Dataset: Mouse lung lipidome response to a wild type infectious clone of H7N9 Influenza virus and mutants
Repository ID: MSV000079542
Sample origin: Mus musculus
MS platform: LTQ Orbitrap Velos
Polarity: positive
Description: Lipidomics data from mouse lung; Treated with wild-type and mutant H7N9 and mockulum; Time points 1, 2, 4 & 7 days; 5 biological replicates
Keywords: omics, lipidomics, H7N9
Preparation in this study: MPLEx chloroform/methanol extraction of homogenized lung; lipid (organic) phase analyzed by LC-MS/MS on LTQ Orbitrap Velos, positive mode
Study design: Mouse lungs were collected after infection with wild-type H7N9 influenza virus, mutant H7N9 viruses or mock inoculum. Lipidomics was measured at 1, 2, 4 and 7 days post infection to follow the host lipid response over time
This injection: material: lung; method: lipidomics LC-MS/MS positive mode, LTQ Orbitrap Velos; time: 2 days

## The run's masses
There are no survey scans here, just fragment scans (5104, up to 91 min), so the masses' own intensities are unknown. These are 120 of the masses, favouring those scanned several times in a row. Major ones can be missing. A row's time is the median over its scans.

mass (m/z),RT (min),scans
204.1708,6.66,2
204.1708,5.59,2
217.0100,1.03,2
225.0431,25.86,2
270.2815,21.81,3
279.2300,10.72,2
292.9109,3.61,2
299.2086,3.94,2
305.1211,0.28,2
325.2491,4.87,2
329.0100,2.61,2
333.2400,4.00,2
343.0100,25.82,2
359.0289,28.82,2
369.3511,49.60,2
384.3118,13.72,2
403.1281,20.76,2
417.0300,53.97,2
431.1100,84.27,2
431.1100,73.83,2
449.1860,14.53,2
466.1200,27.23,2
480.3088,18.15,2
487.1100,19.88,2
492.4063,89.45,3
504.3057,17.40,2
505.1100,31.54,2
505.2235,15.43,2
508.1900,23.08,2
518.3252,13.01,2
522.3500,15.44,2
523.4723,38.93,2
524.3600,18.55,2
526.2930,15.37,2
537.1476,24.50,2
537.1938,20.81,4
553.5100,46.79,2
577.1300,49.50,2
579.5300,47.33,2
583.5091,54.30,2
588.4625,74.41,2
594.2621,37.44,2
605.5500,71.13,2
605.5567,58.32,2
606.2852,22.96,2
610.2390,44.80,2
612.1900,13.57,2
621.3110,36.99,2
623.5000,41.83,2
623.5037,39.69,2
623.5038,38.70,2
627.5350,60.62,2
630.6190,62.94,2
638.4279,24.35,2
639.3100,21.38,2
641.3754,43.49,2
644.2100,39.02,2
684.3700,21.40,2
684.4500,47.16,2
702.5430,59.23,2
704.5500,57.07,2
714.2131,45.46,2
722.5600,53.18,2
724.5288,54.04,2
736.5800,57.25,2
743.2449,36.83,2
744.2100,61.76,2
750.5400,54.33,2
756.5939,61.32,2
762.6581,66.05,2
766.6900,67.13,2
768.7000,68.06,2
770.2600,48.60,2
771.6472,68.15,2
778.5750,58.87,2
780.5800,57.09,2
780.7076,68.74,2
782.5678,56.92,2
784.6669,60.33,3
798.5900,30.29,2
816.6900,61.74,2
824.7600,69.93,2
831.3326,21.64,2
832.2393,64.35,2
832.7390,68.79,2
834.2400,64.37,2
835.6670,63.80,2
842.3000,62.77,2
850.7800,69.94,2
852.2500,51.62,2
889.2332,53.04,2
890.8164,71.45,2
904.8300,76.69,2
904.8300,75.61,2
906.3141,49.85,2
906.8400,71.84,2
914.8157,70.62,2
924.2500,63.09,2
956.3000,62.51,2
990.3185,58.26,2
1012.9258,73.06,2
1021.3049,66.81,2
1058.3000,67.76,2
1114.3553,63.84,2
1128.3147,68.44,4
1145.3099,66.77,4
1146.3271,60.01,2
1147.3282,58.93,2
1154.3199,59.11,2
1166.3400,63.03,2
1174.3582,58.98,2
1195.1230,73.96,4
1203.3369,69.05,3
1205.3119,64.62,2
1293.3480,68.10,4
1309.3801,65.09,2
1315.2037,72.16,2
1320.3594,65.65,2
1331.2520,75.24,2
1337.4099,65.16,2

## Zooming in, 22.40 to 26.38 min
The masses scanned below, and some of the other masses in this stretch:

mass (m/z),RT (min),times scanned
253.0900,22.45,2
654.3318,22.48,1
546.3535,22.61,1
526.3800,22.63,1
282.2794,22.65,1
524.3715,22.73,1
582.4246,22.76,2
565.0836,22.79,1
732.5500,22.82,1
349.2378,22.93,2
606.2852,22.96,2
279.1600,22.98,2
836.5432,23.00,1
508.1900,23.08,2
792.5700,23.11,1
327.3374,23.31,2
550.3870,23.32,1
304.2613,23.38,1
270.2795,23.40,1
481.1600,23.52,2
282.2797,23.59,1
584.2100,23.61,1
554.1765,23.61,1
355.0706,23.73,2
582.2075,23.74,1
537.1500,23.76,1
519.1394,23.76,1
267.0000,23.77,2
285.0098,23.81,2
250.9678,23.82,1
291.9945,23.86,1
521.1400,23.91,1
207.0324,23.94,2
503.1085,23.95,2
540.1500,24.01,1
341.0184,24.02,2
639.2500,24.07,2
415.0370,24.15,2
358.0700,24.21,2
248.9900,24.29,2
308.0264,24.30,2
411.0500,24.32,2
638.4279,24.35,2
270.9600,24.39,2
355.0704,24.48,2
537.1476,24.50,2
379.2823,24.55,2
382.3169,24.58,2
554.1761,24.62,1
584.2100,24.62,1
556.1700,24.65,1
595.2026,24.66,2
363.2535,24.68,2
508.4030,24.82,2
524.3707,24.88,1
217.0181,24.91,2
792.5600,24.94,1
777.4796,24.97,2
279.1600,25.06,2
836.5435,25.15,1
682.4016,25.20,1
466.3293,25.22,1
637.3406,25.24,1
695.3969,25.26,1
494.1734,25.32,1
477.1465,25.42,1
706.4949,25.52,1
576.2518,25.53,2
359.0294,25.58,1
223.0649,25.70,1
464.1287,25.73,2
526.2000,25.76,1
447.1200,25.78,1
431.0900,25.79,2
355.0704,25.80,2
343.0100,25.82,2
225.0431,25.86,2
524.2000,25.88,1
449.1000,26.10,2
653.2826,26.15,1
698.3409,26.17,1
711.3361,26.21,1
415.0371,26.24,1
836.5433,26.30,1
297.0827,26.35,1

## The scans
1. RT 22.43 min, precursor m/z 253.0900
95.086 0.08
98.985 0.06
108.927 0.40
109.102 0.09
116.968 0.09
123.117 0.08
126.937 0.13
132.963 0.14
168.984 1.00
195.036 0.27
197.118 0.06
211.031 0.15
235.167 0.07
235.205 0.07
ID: Fragments with one fitting formula: 123.117 C9H15+, 109.102 C8H13+, 95.086 C7H11+. Formula: undetermined. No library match.

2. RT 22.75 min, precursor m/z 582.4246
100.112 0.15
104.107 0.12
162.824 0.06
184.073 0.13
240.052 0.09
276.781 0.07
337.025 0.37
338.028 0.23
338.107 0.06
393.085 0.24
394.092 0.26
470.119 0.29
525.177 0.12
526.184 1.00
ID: Fragments with one fitting formula: 104.107 C5H14NO+, 100.112 C6H14N+. Formula: undetermined. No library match.

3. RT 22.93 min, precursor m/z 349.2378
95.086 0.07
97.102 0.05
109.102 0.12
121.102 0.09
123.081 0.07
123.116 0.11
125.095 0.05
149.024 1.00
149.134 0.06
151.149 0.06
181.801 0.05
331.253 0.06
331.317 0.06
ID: Likely formula C21H32O4 ([M+H]+, ion C21H33O4+). (p = 0.81).
Fragment ions: 95.086 C7H11+ | 97.102 C7H13+ | 109.102 C8H13+ | 121.102 C9H13+ | 123.081 C8H11O+ | 123.116 C9H15+ | 149.024 C8H5O3+ | 149.134 C11H17+ | 151.149 C11H19+

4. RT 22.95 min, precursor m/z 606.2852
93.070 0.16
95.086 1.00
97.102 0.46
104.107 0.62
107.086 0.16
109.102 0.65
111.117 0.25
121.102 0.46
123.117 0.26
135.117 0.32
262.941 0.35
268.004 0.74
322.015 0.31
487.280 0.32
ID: Fragments with one fitting formula: 135.117 C10H15+, 123.117 C9H15+, 121.102 C9H13+, 111.117 C8H15+, 109.102 C8H13+, 107.086 C8H11+, 104.107 C5H14NO+, 97.102 C7H13+, 95.086 C7H11+, 93.070 C7H9+. Formula: undetermined. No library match.

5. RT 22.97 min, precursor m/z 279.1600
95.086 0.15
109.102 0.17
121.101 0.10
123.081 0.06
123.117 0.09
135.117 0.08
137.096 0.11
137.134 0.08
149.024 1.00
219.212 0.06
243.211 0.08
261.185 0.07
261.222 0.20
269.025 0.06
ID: Likely formula C16H22O4 ([M+H]+, ion C16H23O4+). (p = 0.90). Likely class: Benzene and substituted derivatives.
Fragment ions: 95.086 C7H11+ | 109.102 C8H13+ | 121.101 C9H13+ | 123.081 C8H11O+ | 123.117 C9H15+ | 135.117 C10H15+ | 137.096 C9H13O+ | 137.134 C10H17+ | 149.024 C8H5O3+

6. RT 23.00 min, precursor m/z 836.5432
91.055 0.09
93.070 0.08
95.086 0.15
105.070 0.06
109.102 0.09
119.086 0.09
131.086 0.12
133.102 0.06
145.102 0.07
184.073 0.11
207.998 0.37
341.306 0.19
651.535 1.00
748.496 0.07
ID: [M+H]+ of PS 40:6, C46H78NO10P (rule-based lipid annotation).
Fragment ions: 91.055 C7H7+ | 93.070 C7H9+ | 95.086 C7H11+ | 105.070 C8H9+ | 109.102 C8H13+ | 119.086 C9H11+ | 131.086 C10H11+ | 133.102 C10H13+ | 145.102 C11H13+ | 341.306 C21H41O3+

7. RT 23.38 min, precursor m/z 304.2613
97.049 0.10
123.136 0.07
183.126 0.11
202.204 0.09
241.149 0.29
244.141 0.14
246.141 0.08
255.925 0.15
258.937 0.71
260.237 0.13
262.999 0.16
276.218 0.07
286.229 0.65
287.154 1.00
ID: Ion formula probably C18H35NNaO+. This ion alone may not settle the call. Some main peaks are unassigned, so the spectrum may be mixed.

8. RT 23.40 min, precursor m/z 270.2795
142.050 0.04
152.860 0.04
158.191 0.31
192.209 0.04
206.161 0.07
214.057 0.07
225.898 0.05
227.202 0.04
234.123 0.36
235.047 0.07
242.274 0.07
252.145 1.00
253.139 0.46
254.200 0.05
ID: Ion formula probably C17H36NO+. Some main peaks are unassigned, so the spectrum may be mixed.

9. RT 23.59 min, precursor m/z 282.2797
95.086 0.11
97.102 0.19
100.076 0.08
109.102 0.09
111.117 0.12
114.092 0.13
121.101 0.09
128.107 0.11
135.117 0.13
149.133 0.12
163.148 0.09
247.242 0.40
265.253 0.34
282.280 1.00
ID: Tentatively the lipid FA 18:1 amide (C18H35NO, [M+H]+). (p = 0.61).
Fragment ions: 95.086 C7H11+ | 97.102 C7H13+ | 100.076 C5H10NO+ | 109.102 C8H13+ | 111.117 C8H15+ | 114.092 C6H12NO+ | 121.101 C9H13+ | 128.107 C7H14NO+ | 135.117 C10H15+ | 149.133 C11H17+ | 247.242 C18H31+ (loss of H2O + NH3) | 265.253 C18H33O+ (loss of NH3) | 282.280 C18H36NO+ (precursor)

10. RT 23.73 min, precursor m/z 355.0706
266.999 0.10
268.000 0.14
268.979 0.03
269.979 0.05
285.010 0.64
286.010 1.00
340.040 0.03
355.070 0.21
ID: Reads as siloxane background ion. A better scan would help confirm this. (p = 0.93)

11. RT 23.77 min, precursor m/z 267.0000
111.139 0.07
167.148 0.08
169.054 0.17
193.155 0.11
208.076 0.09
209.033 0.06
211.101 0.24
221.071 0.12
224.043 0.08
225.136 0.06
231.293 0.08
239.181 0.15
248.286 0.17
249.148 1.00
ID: Reads as inorganic or metal-containing ion. A better scan would help confirm this. (p = 0.78)

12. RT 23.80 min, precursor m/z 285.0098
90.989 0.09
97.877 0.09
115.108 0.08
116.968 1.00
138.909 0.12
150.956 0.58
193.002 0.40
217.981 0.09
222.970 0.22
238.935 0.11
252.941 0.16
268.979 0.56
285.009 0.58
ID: Reads as inorganic or metal-containing ion. (p = 0.80)

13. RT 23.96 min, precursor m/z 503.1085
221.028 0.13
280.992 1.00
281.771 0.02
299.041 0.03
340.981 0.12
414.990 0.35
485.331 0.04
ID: Reads as siloxane background ion. A better scan would help confirm this. (p = 0.93)

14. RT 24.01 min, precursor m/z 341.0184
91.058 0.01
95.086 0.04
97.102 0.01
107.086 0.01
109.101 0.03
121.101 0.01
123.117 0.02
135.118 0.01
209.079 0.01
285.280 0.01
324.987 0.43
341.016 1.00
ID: Ranked ion formulas (unconfirmed): C10H15O9P2+ 0.51; C12H15KO7P+ 0.09. Top candidate: [M+H]+ of C10H14O9P2. If C10H15O9P2+: fragment formulas: 324.987 C9H11O9P2+, 109.101 C8H13+, 95.086 C7H11+. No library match.

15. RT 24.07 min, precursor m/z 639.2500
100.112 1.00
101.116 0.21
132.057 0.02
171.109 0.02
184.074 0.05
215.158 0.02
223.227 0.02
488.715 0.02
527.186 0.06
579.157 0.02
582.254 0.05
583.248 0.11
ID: C35H38F3N2O4S+ fits the precursor's mass; [M+H]+ of C35H37F3N2O4S. Structure not assigned.
Fragment ions: 100.112 C6H14N+ | 583.248 C34H38F3O3S+ (loss of CN2O)

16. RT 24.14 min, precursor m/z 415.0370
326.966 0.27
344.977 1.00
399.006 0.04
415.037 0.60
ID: Reads as inorganic or metal-containing ion. (p = 0.80)

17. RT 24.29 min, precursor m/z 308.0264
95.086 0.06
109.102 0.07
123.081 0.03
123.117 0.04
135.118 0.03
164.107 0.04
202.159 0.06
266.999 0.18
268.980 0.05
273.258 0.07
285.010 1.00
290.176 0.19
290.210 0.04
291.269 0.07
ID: Reads as siloxane background ion. (p = 0.95)

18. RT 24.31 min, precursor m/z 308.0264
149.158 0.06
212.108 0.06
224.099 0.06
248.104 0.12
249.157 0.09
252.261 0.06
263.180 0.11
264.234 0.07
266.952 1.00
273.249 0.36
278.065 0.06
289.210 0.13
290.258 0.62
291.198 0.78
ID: Reads as siloxane background ion. A better scan would help confirm this. (p = 0.93)

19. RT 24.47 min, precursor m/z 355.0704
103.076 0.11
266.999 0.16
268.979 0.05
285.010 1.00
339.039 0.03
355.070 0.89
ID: Reads as siloxane background ion. (p = 0.95)

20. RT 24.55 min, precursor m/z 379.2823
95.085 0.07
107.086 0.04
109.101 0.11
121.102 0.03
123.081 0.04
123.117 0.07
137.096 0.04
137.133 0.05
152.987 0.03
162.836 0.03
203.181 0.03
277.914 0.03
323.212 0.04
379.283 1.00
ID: Fragments with one fitting formula: 137.133 C10H17+, 123.117 C9H15+, 123.081 C8H11O+, 121.102 C9H13+, 109.101 C8H13+, 107.086 C8H11+, 95.085 C7H11+. Formula: undetermined. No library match.

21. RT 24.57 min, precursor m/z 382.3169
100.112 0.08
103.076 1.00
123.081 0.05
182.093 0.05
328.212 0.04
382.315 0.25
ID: Fragments with one fitting formula: 123.081 C8H11O+, 103.076 C5H11O2+, 100.112 C6H14N+. Formula: undetermined. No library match.

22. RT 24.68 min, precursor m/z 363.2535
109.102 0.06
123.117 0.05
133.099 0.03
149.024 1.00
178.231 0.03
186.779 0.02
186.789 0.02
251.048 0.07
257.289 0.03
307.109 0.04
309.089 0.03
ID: Likely formula C22H34O4 ([M+H]+, ion C22H35O4+). (p = 0.98). Likely class: Benzene and substituted derivatives.
Chance of each structure for C22H34O4 [M+H]+: Diheptyl phthalate, CCCCCCCOC(=O)c1ccccc1C(=O)OCCCCCCC (9%) | 2-tetradecoxycarbonylbenzoic acid, CCCCCCCCCCCCCCOC(=O)c1ccccc1C(=O)O (5%) | Diisoheptyl phthalate, CC(C)CCCCOC(=O)c1ccccc1C(=O)OCCCCC(C)C (4%) | other (82%)
Fragment ions: 109.102 C8H13+ | 123.117 C9H15+ | 149.024 C8H5O3+

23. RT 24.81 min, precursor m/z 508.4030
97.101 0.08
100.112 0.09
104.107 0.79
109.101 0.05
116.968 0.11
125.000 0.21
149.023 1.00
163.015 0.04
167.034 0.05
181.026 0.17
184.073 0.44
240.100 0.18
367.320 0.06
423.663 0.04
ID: Fragments with one fitting formula: 109.101 C8H13+, 104.107 C5H14NO+, 100.112 C6H14N+, 97.101 C7H13+. Ranked ion formulas (unconfirmed): C27H58NO5S+ 0.14. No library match.

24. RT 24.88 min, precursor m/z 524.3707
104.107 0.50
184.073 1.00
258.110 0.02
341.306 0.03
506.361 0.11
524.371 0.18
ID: Fragments are those of a lysophosphatidylcholine. Mass fits LPC 18:0, C26H54NO7P, as [M+H]+.
Fragment ions: 104.107 C5H14NO+ | 184.073 C5H15NO4P+ | 506.361 C26H53NO6P+ (loss of H2O) | 524.371 C26H55NO7P+ (precursor)

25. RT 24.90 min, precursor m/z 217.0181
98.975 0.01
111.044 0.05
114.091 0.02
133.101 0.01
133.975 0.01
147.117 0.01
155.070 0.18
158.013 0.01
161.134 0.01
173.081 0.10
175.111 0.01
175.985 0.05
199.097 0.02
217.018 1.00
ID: Fragments with one fitting formula: 111.044 C6H7O2+. Formula: undetermined. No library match.

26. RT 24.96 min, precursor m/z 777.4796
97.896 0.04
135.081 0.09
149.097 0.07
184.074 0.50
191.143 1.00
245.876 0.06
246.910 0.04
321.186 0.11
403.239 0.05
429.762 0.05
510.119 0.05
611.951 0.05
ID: Fragments with one fitting formula: 149.097 C10H13O+, 135.081 C9H11O+. Formula: undetermined. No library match.

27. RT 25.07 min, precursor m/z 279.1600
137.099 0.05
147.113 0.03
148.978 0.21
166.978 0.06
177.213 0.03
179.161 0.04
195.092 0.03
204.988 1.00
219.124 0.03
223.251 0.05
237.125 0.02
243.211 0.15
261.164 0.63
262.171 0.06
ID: Composition C16H23O4+; not identified further. A better scan would help confirm this. Some main peaks are unassigned, so the spectrum may be mixed.

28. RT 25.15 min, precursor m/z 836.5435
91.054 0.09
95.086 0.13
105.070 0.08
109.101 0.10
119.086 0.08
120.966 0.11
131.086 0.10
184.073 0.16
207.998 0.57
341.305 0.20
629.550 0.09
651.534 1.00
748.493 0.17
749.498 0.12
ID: phosphatidylserine; PS 40:6; C46H78NO10P; [M+H]+.
Fragment ions: 91.054 C7H7+ | 95.086 C7H11+ | 105.070 C8H9+ | 109.101 C8H13+ | 119.086 C9H11+ | 131.086 C10H11+ | 341.305 C21H41O3+ | 629.550 C41H73O4+ | 748.493 C42H71NO8P+ (loss of C4H8O2)

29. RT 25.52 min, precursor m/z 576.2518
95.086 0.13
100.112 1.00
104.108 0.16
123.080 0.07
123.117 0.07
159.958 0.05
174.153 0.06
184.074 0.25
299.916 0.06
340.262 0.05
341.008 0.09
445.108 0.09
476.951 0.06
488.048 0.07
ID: Fragments with one fitting formula: 123.117 C9H15+, 104.108 C5H14NO+, 100.112 C6H14N+, 95.086 C7H11+. Formula: undetermined. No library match.

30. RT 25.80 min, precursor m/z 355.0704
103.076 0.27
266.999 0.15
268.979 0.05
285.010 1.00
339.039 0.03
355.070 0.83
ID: Reads as siloxane background ion. (p = 0.95)

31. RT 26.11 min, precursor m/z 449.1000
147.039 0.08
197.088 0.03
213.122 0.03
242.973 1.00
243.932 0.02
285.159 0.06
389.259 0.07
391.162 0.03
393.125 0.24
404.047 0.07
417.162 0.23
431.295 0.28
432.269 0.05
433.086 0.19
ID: Ranked ion formulas (unconfirmed): C18H23ClN4NaO4S+ 0.82. Top candidate: [M+Na]+ of C18H23ClN4O4S. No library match.

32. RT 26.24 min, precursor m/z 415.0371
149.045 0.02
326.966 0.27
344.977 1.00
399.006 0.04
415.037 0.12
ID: Reads as inorganic or metal-containing ion. A better scan would help confirm this. (p = 0.78)

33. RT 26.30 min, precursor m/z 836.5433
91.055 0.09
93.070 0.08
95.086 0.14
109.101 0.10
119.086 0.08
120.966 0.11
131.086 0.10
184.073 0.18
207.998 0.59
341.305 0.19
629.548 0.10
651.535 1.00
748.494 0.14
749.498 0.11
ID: PS 40:6, C46H78NO10P, [M+H]+; phosphatidylserine by its class-specific fragments.
Fragment ions: 91.055 C7H7+ | 93.070 C7H9+ | 95.086 C7H11+ | 109.101 C8H13+ | 119.086 C9H11+ | 131.086 C10H11+ | 341.305 C21H41O3+ | 748.494 C42H71NO8P+ (loss of C4H8O2)

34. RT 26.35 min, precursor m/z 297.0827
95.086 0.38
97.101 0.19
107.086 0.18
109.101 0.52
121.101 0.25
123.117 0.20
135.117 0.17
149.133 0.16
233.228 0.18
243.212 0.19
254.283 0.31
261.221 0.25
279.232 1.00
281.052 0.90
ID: Fragments with one fitting formula: 95.086 C7H11+. Formula: undetermined. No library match.

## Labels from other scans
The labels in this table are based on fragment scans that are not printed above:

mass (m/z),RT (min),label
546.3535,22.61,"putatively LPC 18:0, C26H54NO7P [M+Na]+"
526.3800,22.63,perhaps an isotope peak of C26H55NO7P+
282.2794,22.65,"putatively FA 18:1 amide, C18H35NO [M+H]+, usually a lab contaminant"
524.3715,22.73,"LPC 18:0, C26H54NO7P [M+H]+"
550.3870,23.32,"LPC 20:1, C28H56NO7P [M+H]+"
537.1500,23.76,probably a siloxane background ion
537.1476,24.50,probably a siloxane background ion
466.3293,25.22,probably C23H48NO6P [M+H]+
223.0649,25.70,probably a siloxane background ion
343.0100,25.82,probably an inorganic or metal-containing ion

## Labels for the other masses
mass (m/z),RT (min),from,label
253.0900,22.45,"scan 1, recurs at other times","unknown (perhaps background, or a peak's tail)"
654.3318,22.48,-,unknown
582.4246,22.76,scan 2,unknown
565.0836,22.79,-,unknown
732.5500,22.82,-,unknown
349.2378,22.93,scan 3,probably C21H32O4 [M+H]+
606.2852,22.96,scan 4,unknown
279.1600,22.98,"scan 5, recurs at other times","probably C16H22O4 [M+H]+ (perhaps background, or a peak's tail)"
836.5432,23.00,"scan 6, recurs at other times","PS 40:6, C46H78NO10P [M+H]+ (perhaps background, or a peak's tail)"
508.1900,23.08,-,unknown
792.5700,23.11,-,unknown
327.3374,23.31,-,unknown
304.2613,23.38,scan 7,tentatively C18H35NNaO+ (the spectrum may be mixed)
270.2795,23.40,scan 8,tentatively C17H36NO+ (the spectrum may be mixed)
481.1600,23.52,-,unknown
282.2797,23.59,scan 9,"tentatively FA 18:1 amide, C18H35NO [M+H]+, usually a lab contaminant"
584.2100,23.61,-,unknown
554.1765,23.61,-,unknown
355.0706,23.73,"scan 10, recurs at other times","probably a siloxane background ion (perhaps background, or a peak's tail)"
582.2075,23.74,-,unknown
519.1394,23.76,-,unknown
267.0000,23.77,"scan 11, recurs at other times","probably an inorganic or metal-containing ion (perhaps background, or a peak's tail)"
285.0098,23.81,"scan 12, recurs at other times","probably an inorganic or metal-containing ion (perhaps background, or a peak's tail)"
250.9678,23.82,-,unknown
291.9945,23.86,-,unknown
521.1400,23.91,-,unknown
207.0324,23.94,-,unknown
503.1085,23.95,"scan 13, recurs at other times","probably a siloxane background ion (perhaps background, or a peak's tail)"
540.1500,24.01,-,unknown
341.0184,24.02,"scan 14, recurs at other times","unknown (perhaps background, or a peak's tail)"
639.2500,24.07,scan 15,probably C35H37F3N2O4S [M+H]+
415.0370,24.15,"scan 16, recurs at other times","probably an inorganic or metal-containing ion (perhaps background, or a peak's tail)"
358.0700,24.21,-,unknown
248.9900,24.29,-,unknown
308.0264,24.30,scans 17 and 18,probably a siloxane background ion
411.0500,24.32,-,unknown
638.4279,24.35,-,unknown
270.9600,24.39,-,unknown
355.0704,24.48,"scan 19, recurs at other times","probably a siloxane background ion (perhaps background, or a peak's tail)"
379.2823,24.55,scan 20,unknown
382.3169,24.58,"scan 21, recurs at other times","unknown (perhaps background, or a peak's tail)"
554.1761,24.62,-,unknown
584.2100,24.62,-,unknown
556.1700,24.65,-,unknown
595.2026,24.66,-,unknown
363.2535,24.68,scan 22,probably C22H34O4 [M+H]+
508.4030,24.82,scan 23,unknown
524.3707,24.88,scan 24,"LPC 18:0, C26H54NO7P [M+H]+"
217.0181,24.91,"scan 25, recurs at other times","unknown (perhaps background, or a peak's tail)"
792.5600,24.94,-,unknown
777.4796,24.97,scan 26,unknown
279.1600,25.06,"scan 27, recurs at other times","probably C16H23O4+ (the spectrum may be mixed) (perhaps background, or a peak's tail)"
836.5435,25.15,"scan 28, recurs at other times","PS 40:6, C46H78NO10P [M+H]+ (perhaps background, or a peak's tail)"
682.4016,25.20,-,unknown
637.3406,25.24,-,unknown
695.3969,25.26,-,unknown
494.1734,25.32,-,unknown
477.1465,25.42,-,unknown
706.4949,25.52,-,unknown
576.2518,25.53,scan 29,unknown
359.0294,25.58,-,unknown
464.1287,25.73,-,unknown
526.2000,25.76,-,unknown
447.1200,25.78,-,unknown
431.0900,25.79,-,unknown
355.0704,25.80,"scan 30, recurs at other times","probably a siloxane background ion (perhaps background, or a peak's tail)"
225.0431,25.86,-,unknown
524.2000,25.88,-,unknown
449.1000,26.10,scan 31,unknown
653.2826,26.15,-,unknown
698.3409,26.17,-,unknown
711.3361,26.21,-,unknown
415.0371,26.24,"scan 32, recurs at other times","probably an inorganic or metal-containing ion (perhaps background, or a peak's tail)"
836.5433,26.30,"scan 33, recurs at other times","PS 40:6, C46H78NO10P [M+H]+ (perhaps background, or a peak's tail)"
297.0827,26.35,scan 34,unknown